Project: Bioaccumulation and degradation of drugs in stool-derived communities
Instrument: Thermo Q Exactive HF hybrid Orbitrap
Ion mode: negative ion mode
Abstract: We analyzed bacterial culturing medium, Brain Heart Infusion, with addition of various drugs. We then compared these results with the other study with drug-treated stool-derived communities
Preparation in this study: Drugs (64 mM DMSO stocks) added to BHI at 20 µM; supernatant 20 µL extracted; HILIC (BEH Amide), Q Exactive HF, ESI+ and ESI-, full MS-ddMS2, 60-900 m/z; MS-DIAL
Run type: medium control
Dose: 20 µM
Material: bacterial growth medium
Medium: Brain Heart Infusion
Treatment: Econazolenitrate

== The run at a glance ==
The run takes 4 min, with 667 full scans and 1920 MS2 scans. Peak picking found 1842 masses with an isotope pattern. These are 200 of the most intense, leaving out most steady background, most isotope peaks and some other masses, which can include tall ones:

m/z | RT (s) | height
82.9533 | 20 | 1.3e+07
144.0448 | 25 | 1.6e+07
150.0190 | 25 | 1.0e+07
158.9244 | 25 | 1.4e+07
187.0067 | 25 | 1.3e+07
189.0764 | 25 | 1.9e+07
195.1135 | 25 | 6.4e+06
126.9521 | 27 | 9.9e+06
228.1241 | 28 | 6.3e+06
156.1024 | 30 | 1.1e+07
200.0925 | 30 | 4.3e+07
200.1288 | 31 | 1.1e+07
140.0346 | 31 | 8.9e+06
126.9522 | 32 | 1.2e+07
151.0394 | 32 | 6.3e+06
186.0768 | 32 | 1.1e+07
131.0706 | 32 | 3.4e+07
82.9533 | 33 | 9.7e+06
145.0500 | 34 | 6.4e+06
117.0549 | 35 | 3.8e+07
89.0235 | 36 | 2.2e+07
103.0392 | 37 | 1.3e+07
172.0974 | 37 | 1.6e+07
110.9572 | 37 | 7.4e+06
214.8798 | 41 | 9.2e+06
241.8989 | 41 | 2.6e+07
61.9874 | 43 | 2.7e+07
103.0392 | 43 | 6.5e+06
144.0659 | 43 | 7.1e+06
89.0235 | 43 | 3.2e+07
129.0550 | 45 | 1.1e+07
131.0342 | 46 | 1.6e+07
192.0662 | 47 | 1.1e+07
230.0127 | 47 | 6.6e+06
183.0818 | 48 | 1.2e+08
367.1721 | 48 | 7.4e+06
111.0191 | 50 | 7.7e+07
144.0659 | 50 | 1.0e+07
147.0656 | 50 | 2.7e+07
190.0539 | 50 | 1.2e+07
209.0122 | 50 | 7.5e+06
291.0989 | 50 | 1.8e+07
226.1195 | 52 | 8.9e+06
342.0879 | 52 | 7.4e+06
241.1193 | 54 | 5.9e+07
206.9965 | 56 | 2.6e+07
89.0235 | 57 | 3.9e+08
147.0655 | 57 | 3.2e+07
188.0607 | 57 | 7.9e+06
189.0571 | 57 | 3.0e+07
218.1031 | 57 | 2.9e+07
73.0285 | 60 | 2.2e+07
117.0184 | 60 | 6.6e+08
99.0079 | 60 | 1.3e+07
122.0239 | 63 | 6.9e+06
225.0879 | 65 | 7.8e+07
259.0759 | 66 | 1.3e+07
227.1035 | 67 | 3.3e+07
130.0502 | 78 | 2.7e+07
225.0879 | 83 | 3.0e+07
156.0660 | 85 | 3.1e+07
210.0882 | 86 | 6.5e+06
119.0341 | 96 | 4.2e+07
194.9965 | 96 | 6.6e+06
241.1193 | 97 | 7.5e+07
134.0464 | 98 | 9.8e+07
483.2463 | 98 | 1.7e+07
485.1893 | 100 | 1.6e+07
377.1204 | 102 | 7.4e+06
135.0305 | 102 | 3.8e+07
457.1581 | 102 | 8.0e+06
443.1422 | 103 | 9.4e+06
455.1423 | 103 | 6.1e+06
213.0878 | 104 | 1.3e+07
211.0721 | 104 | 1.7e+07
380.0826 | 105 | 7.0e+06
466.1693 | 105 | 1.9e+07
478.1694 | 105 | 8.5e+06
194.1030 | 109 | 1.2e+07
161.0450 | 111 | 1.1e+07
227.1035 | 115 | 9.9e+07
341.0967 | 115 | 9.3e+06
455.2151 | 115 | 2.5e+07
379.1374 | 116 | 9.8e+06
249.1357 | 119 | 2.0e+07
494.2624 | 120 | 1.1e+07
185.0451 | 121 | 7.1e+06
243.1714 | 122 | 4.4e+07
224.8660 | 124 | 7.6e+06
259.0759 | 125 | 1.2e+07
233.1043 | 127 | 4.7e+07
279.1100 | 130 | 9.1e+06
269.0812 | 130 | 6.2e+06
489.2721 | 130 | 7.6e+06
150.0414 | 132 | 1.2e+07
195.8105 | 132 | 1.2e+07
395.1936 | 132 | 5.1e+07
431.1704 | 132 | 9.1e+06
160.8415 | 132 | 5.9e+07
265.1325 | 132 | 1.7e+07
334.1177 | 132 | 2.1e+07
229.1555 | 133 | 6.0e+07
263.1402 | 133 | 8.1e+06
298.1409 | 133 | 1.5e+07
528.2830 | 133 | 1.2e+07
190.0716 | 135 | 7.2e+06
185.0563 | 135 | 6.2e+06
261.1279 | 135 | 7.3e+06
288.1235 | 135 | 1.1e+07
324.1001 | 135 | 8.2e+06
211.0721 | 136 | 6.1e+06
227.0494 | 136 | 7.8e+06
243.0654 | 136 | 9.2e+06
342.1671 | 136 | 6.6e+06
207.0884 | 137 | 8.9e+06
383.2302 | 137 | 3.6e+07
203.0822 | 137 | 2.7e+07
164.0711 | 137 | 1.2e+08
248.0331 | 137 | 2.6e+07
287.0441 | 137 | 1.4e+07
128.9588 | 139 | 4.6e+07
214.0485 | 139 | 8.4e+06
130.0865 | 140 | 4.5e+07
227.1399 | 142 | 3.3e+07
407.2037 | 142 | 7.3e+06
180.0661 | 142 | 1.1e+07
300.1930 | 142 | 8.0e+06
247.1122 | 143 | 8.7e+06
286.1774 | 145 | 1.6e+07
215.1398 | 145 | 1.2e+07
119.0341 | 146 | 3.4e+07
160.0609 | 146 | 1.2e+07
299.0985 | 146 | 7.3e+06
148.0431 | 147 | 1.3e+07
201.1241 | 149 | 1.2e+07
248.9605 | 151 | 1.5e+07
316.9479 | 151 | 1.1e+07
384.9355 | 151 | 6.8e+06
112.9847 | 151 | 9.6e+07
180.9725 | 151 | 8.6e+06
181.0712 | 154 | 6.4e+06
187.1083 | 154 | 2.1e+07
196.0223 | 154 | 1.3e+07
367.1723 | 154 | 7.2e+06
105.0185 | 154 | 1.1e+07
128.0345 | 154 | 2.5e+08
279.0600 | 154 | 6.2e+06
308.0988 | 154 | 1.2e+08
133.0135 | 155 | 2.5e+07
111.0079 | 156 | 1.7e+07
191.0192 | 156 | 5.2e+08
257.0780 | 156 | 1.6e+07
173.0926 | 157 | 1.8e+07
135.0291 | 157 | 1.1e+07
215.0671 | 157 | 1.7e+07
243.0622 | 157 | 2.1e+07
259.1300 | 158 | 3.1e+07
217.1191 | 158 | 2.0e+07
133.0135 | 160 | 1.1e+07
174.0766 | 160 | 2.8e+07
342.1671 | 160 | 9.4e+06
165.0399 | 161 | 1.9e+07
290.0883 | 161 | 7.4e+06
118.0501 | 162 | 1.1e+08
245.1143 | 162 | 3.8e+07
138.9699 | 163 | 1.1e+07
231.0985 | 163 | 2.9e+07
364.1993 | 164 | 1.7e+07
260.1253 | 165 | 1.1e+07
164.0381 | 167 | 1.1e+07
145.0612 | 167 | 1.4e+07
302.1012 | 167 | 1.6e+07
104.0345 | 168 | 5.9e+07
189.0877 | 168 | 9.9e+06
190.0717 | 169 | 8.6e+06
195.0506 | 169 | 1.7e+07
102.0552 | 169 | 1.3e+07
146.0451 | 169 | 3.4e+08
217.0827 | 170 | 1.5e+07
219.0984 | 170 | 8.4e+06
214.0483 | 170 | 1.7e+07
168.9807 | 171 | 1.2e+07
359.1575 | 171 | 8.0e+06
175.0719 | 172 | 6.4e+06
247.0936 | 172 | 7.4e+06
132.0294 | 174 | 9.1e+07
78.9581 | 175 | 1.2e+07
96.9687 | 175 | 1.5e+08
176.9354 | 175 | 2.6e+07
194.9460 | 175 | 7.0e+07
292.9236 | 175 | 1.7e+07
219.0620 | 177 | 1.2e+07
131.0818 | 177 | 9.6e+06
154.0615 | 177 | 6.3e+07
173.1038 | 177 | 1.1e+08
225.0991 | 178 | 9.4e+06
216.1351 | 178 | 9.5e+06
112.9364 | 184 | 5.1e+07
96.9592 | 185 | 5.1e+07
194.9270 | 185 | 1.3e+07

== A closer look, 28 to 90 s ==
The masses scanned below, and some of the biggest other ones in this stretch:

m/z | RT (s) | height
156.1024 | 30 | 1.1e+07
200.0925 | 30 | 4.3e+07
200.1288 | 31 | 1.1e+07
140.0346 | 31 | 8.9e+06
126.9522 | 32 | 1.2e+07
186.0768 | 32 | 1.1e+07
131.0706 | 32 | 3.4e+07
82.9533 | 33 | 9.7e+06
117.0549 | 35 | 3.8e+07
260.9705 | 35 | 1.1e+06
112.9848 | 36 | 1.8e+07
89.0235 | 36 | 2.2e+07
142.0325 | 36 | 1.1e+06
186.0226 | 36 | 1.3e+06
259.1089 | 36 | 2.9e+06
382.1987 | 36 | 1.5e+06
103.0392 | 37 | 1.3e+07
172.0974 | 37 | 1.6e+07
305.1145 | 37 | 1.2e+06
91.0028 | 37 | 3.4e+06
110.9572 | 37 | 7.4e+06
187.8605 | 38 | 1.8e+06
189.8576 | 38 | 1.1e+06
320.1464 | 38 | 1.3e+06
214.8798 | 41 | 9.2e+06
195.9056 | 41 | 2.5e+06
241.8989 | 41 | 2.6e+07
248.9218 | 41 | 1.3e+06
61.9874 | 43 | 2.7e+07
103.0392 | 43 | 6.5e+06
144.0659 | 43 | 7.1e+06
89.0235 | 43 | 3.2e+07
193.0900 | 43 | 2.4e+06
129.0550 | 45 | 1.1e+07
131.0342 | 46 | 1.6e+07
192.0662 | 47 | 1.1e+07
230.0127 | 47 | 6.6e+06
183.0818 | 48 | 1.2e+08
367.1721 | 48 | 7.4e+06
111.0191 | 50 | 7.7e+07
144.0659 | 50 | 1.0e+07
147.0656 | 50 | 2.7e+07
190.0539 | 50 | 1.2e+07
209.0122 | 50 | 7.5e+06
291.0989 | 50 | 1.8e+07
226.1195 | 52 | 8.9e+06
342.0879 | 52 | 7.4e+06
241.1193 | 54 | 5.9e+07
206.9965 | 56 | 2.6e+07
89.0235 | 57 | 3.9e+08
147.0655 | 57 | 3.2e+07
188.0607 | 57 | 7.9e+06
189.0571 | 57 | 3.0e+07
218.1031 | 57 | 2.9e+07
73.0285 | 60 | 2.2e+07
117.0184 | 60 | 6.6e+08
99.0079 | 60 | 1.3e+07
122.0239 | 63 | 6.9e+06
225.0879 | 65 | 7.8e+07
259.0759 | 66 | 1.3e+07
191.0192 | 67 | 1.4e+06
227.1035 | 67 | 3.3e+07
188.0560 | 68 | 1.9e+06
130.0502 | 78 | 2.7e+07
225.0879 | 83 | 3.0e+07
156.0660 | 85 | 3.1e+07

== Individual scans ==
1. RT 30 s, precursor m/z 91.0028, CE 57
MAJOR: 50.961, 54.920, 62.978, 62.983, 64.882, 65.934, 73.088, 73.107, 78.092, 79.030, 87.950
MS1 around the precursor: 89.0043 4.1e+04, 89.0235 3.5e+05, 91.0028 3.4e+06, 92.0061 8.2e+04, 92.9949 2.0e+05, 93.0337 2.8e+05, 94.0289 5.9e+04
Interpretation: Reads as inorganic or metal-containing ion.

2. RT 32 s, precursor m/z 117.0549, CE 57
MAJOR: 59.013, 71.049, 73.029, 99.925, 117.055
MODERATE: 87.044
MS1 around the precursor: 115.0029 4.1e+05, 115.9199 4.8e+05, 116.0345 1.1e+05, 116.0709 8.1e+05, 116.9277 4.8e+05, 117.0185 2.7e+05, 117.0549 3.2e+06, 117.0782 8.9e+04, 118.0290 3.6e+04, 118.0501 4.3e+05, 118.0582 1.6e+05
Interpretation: Ion formula C5H9O3-; adduct and structure open.
Peak formulas, by exact mass: 59.013: C2H3O2-; 71.049: C4H7O-; 73.029: C3H5O2-; 87.044: C4H7O2-; 117.055: precursor

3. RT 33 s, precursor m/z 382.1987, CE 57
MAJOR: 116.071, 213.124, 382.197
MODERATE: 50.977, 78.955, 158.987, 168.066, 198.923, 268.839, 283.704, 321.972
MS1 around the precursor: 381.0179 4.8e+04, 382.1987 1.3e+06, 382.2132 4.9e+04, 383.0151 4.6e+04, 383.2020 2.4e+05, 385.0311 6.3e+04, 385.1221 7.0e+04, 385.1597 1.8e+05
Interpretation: Ion formula C18H28N3O6-; adduct and structure open. This scan alone may not settle the call.

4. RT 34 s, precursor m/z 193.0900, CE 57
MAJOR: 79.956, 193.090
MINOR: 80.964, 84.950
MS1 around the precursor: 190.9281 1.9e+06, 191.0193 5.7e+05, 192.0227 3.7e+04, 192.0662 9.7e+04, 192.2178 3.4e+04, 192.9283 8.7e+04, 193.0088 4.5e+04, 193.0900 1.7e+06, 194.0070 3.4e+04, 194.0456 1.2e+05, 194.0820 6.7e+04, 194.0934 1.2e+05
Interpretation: [M-H]- of C8H18O3S; best candidate, uncertain: octane-1-sulfonic acid, CCCCCCCCS(=O)(=O)O. Likely class: Organic sulfonic acids and derivatives.
Possible structures for C8H18O3S [M-H]- (probability): octane-1-sulfonic acid, CCCCCCCCS(=O)(=O)O: 66%; other: 34%
Peak formulas, by exact mass: 80.964: HO3S-; 193.090: precursor

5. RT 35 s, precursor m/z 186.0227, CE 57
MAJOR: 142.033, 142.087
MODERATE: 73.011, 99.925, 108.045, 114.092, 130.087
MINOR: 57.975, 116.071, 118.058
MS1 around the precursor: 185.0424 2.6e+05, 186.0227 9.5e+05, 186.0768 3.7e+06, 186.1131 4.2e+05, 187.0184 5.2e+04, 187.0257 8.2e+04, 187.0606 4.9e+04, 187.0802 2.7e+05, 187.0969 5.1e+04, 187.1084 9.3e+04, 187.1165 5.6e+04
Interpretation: Ion formula probably C7H8NO3S-. Some main peaks are unassigned, so the spectrum may be mixed. The spectrum may be mixed.

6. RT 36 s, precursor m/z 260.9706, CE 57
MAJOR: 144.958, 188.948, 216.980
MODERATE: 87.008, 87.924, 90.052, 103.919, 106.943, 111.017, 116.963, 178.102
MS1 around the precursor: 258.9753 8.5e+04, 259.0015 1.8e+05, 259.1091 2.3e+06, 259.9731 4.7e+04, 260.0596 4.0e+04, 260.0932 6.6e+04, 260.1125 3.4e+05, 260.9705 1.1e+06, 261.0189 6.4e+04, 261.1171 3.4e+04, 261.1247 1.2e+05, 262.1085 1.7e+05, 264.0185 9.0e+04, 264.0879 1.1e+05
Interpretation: Reads as inorganic or metal-containing ion.

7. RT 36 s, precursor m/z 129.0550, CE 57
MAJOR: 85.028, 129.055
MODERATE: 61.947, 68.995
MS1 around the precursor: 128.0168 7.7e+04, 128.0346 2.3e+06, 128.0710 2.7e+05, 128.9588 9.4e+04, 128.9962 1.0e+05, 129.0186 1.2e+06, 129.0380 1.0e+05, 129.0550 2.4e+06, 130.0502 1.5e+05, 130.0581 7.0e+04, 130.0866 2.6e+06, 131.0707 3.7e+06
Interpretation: Likely formula C6H10O3 ([M-H]-, ion C6H9O3-).
Possible structures for C6H10O3 [M-H]- (probability): 2-Oxohexanoic acid, CCCCC(=O)C(=O)O: 34%; 4-hydroxy-2-methylidenepentanoic acid, C=C(CC(C)O)C(=O)O: 6%; 4-methyl-2-oxopentanoic acid, CC(C)CC(=O)C(=O)O: 5%; other: 55%
Peak formulas, by exact mass: 85.028: C4H5O2-; 129.055: precursor

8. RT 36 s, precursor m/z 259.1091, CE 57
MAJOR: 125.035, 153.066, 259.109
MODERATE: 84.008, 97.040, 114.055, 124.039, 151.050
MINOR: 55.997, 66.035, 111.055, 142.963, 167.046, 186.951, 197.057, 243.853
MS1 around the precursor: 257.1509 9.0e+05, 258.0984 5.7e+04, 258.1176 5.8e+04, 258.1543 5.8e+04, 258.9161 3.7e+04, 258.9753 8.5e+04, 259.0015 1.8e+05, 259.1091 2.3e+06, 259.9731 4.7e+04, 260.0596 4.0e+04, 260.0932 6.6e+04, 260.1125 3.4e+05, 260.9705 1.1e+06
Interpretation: Level 2: cyclo(tyrosyl-prolyl) | C14H16N2O3 | [M-H]- | C(c1ccc(O)cc1)C1N=C(O)C2CCCN2C1=O. Class: Organic acids and derivatives > Carboxylic acids and derivatives.
Peak formulas, by exact mass: 84.008: C3H2NO2-; 97.040: C4H5N2O-; 124.039: C6H6NO2-; 125.035: C5H5N2O2-; 153.066: C7H9N2O2-; 259.109: precursor

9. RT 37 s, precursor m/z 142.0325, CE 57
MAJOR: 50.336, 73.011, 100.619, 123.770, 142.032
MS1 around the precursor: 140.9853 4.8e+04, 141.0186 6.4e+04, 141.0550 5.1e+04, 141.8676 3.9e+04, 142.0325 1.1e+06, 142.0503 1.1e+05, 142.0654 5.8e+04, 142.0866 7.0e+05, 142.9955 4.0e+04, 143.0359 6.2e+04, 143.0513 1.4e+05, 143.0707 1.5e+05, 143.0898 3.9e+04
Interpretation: Ion formula probably C6H8NOS-. This scan alone may not settle the call.

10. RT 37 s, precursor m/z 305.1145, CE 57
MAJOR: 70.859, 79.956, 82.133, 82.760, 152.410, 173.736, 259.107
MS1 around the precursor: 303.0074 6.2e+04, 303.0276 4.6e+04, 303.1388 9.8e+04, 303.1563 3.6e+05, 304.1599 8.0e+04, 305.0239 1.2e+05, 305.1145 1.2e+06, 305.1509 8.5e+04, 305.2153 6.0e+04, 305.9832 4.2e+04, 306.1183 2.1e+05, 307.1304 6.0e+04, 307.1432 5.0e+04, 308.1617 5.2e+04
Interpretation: Elutes with scan 8, and together they fit one molecule, C14H16N2O3, as [M-H]- there and [M+HCOO]- here. The ion is then C15H17N2O5-.

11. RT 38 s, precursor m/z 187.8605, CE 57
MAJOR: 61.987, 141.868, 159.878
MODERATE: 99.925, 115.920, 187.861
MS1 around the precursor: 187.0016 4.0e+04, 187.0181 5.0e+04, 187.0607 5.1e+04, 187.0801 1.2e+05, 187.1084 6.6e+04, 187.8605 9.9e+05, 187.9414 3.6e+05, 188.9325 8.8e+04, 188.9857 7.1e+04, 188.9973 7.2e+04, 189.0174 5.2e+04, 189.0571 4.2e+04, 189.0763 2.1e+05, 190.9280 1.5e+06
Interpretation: Reads as inorganic or metal-containing ion.

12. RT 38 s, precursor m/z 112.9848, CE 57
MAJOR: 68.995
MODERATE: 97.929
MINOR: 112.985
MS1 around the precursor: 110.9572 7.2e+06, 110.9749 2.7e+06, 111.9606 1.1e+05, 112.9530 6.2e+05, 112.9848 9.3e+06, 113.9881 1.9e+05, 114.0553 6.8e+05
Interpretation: [M-H]- of C2HF3O2, probably Trifluoroacetic acid, O=C(O)C(F)(F)F. Likely class: Carboxylic acids and derivatives.
Possible structures for C2HF3O2 [M-H]- (probability): Trifluoroacetic acid, O=C(O)C(F)(F)F: 82%; other: 18%
Peak formulas, by exact mass: 68.995: CF3-; 112.985: precursor

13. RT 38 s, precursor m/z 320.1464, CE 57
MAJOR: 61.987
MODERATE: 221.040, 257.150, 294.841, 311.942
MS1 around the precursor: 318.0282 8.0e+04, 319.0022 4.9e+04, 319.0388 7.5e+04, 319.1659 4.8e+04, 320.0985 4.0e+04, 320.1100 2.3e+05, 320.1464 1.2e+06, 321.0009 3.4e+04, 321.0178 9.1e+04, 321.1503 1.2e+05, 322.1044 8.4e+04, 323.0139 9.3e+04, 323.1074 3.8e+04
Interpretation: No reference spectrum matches. Formula candidates: C12H22N3O7-, score 0.59; C10H27NO8P-, score 0.12.

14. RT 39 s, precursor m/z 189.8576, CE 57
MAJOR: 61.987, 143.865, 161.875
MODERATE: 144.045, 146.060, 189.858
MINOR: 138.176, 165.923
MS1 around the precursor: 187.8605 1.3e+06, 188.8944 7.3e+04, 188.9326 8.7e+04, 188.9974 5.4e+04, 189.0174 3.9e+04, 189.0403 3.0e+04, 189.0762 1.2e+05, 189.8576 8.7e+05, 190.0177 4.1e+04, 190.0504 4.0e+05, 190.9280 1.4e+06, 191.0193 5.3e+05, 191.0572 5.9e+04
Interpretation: Reads as inorganic or metal-containing ion. This scan alone may not settle the call.

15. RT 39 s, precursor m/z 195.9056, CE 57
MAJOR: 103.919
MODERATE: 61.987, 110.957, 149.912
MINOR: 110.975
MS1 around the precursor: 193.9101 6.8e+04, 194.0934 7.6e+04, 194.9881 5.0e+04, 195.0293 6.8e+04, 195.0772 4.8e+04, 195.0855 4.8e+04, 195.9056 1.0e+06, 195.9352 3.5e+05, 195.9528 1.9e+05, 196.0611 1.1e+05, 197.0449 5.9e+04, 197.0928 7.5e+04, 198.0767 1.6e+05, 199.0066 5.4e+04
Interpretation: Reads as inorganic or metal-containing ion.

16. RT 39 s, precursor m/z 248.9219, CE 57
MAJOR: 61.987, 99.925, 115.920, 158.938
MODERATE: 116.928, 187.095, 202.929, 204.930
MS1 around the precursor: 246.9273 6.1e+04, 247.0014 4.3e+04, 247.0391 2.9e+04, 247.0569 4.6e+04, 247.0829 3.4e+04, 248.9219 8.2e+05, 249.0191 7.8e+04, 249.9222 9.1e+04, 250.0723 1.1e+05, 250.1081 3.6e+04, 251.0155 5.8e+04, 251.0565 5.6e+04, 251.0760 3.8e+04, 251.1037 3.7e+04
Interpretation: Reads as inorganic or metal-containing ion.

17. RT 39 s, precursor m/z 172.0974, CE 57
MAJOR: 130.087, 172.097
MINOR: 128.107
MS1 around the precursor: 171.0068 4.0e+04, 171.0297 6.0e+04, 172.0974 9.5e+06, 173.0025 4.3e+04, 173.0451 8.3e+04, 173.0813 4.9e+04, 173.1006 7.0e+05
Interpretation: [M-H]- of C8H15NO3; a weak lead is N-acetyl-l-leucine, CC(=O)NC(CC(C)C)C(=O)O or something close to it. Likely class: Carboxylic acids and derivatives.
Peak formulas, by exact mass: 130.087: C6H12NO2-; 172.097: precursor

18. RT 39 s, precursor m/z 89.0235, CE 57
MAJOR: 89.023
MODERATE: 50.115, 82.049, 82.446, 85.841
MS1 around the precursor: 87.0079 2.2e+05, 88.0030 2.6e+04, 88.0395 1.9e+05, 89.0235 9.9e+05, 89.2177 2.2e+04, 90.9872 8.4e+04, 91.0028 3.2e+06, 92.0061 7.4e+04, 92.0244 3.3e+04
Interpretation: Ion formula probably C3H5O3-. Possibly formed in the source.

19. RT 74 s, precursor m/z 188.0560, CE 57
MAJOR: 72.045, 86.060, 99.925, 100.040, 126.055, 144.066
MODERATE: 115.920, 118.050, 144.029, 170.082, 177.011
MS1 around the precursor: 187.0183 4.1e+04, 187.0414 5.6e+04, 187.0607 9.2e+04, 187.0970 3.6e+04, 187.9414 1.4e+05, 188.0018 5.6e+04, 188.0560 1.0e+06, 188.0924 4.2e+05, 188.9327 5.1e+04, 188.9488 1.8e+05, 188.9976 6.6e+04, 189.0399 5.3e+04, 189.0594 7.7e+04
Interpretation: Ion formula C7H10NO5-; adduct and structure open. Likely class: Carboxylic acids and derivatives.
Peak formulas, by exact mass: 72.045: C3H6NO-; 86.060: C4H8NO-; 100.040: C4H6NO2-; 118.050: C4H8NO3-; 126.055: C6H8NO2-; 144.029: C5H6NO4-; 144.066: C6H10NO3-

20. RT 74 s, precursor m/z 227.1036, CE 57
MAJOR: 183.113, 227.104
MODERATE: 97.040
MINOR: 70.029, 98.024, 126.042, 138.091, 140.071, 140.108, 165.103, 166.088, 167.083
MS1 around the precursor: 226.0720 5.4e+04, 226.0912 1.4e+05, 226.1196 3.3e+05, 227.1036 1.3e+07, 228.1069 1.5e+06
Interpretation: Ion formula C10H15N2O4-; adduct and structure open. Possibly formed in the source.
Peak formulas, by exact mass: 70.029: C3H4NO-; 97.040: C4H5N2O-; 98.024: C4H4NO2-; 138.091: C8H12NO-; 140.108: C8H14NO-; 183.113: C9H15N2O2-; 227.104: precursor

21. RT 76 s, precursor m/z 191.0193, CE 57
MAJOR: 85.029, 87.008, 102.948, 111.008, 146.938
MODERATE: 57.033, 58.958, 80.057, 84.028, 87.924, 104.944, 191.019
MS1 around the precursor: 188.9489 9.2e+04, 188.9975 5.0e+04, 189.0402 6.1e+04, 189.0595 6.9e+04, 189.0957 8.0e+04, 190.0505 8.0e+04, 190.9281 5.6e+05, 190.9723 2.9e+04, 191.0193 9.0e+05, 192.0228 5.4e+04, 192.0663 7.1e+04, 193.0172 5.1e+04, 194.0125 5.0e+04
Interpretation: Best structure, with high confidence: Citric acid, O=C(O)CC(O)(CC(=O)O)C(=O)O (C6H8O7, [M-H]-). Likely class: Carboxylic acids and derivatives.
Possible structures for C6H8O7 [M-H]- (probability): Citric acid, O=C(O)CC(O)(CC(=O)O)C(=O)O: 94%; other: 6%
Peak formulas, by exact mass: 57.033: C3H5O-; 85.029: C4H5O2-; 87.008: C3H3O3-; 111.008: C5H3O3-; 191.019: precursor

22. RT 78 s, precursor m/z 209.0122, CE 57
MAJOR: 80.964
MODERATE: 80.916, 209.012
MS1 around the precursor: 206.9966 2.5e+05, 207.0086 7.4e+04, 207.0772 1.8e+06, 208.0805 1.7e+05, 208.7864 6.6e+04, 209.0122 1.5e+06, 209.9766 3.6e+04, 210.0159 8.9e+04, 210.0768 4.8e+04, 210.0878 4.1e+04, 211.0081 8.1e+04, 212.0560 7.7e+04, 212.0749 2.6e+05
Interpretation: Likely formula C6H10O6S ([M-H]-, ion C6H9O6S-).
Possible structures for C6H10O6S [M-H]- (probability): CCOC(=O)C(=O)CCS(=O)(=O)O (in silico): 8%; 1-methoxy-1,4-dioxopentane-3-sulfonic acid, COC(=O)CC(C(C)=O)S(=O)(=O)O: 3%; other: 89%
Peak formulas, by exact mass: 80.964: HO3S-; 209.012: precursor

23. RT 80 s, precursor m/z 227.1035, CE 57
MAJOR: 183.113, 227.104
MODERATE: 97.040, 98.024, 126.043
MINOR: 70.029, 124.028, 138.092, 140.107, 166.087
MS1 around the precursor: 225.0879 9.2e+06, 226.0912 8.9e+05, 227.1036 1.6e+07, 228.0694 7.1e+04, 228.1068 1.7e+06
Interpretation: Ion formula C10H15N2O4-; adduct and structure open. Likely class: Carboxylic acids and derivatives. Possibly formed in the source.
Peak formulas, by exact mass: 97.040: C4H5N2O-; 98.024: C4H4NO2-; 138.092: C8H12NO-; 140.107: C8H14NO-; 183.113: C9H15N2O2-; 227.104: precursor

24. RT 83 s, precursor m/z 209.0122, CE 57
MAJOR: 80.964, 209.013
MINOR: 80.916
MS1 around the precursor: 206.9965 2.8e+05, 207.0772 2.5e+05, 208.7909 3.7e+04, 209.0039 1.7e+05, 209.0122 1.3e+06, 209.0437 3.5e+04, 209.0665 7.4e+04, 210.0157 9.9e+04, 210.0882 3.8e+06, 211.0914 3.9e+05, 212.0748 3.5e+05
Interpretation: Ion formula C6H9O6S-; adduct and structure open.
Peak formulas, by exact mass: 80.964: HO3S-; 209.013: precursor

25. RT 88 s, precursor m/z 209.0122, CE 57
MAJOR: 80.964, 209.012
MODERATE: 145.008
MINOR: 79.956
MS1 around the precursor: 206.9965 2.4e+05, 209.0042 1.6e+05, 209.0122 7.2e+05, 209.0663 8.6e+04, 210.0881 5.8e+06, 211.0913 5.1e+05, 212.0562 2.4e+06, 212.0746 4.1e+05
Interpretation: Likely formula C6H10O6S ([M-H]-, ion C6H9O6S-).
Peak formulas, by exact mass: 80.964: HO3S-; 209.012: precursor

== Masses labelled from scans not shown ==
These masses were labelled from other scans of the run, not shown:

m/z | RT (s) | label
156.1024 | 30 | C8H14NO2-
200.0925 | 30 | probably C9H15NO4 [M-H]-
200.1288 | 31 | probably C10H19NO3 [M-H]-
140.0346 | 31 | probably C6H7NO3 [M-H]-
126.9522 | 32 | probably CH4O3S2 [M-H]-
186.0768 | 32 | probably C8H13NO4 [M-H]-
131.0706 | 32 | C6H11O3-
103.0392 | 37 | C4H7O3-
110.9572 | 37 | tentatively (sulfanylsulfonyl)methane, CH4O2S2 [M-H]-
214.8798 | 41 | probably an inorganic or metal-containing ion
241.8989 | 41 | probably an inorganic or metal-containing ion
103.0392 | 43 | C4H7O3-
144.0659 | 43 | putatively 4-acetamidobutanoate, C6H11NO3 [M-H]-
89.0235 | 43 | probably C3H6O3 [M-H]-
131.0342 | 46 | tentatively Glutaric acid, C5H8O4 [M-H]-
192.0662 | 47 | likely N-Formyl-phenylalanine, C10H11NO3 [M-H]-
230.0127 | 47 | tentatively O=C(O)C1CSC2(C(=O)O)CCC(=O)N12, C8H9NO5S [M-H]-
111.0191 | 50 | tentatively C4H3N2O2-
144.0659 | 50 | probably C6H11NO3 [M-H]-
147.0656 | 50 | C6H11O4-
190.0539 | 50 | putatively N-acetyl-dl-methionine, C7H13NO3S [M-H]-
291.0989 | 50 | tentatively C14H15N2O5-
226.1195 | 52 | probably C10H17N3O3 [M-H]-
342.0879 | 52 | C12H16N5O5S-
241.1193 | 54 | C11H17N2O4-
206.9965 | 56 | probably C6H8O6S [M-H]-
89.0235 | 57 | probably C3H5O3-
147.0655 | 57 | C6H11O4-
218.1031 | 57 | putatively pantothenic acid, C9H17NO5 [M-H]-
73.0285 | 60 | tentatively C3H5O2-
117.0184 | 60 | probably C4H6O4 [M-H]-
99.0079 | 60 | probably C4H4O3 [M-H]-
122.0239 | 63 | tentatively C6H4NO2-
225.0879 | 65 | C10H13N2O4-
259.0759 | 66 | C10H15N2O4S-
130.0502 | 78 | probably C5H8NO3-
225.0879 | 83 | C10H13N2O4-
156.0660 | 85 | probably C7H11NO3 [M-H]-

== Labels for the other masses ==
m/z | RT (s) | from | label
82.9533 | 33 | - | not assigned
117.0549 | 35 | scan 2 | C5H9O3-
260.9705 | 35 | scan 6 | probably an inorganic or metal-containing ion
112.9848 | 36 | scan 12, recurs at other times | likely Trifluoroacetic acid, C2HF3O2 [M-H]-, usually a lab contaminant (perhaps background, or a peak's tail)
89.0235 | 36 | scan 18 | tentatively C3H5O3-
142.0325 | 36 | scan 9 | tentatively C6H8NOS-
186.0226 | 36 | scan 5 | tentatively C7H8NO3S- (the spectrum may be mixed)
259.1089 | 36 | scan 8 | putatively cyclo(tyrosyl-prolyl), C14H16N2O3 [M-H]-
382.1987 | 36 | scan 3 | probably C18H28N3O6-
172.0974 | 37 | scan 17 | tentatively N-acetyl-l-leucine or an isomer, C8H15NO3 [M-H]-
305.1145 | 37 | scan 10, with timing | probably [M+HCOO]- of the molecule that gives 259.1089 (putatively cyclo(tyrosyl-prolyl))
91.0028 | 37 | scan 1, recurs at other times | probably an inorganic or metal-containing ion (perhaps background, or a peak's tail)
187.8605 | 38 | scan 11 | probably an inorganic or metal-containing ion
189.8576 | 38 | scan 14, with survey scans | probably an isotope peak of 187.8605
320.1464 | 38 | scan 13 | not assigned
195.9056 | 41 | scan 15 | probably an inorganic or metal-containing ion
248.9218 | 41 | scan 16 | probably an inorganic or metal-containing ion
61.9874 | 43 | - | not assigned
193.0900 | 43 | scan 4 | tentatively octane-1-sulfonic acid, C8H18O3S [M-H]-, usually a lab contaminant
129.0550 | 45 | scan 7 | probably C6H10O3 [M-H]-
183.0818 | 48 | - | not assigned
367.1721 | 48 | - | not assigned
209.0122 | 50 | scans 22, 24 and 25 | probably C6H10O6S [M-H]-
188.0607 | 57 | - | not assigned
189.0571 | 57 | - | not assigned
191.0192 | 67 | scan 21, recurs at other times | Citric acid, C6H8O7 [M-H]- (perhaps background, or a peak's tail)
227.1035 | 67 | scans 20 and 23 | C10H15N2O4-
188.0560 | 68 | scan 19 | C7H10NO5-

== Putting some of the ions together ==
- At 36 s, 2 masses probably come from one molecule, putatively cyclo(tyrosyl-prolyl) (C14H16N2O3): 259.1089 [M-H]- and 305.1145 [M+HCOO]-.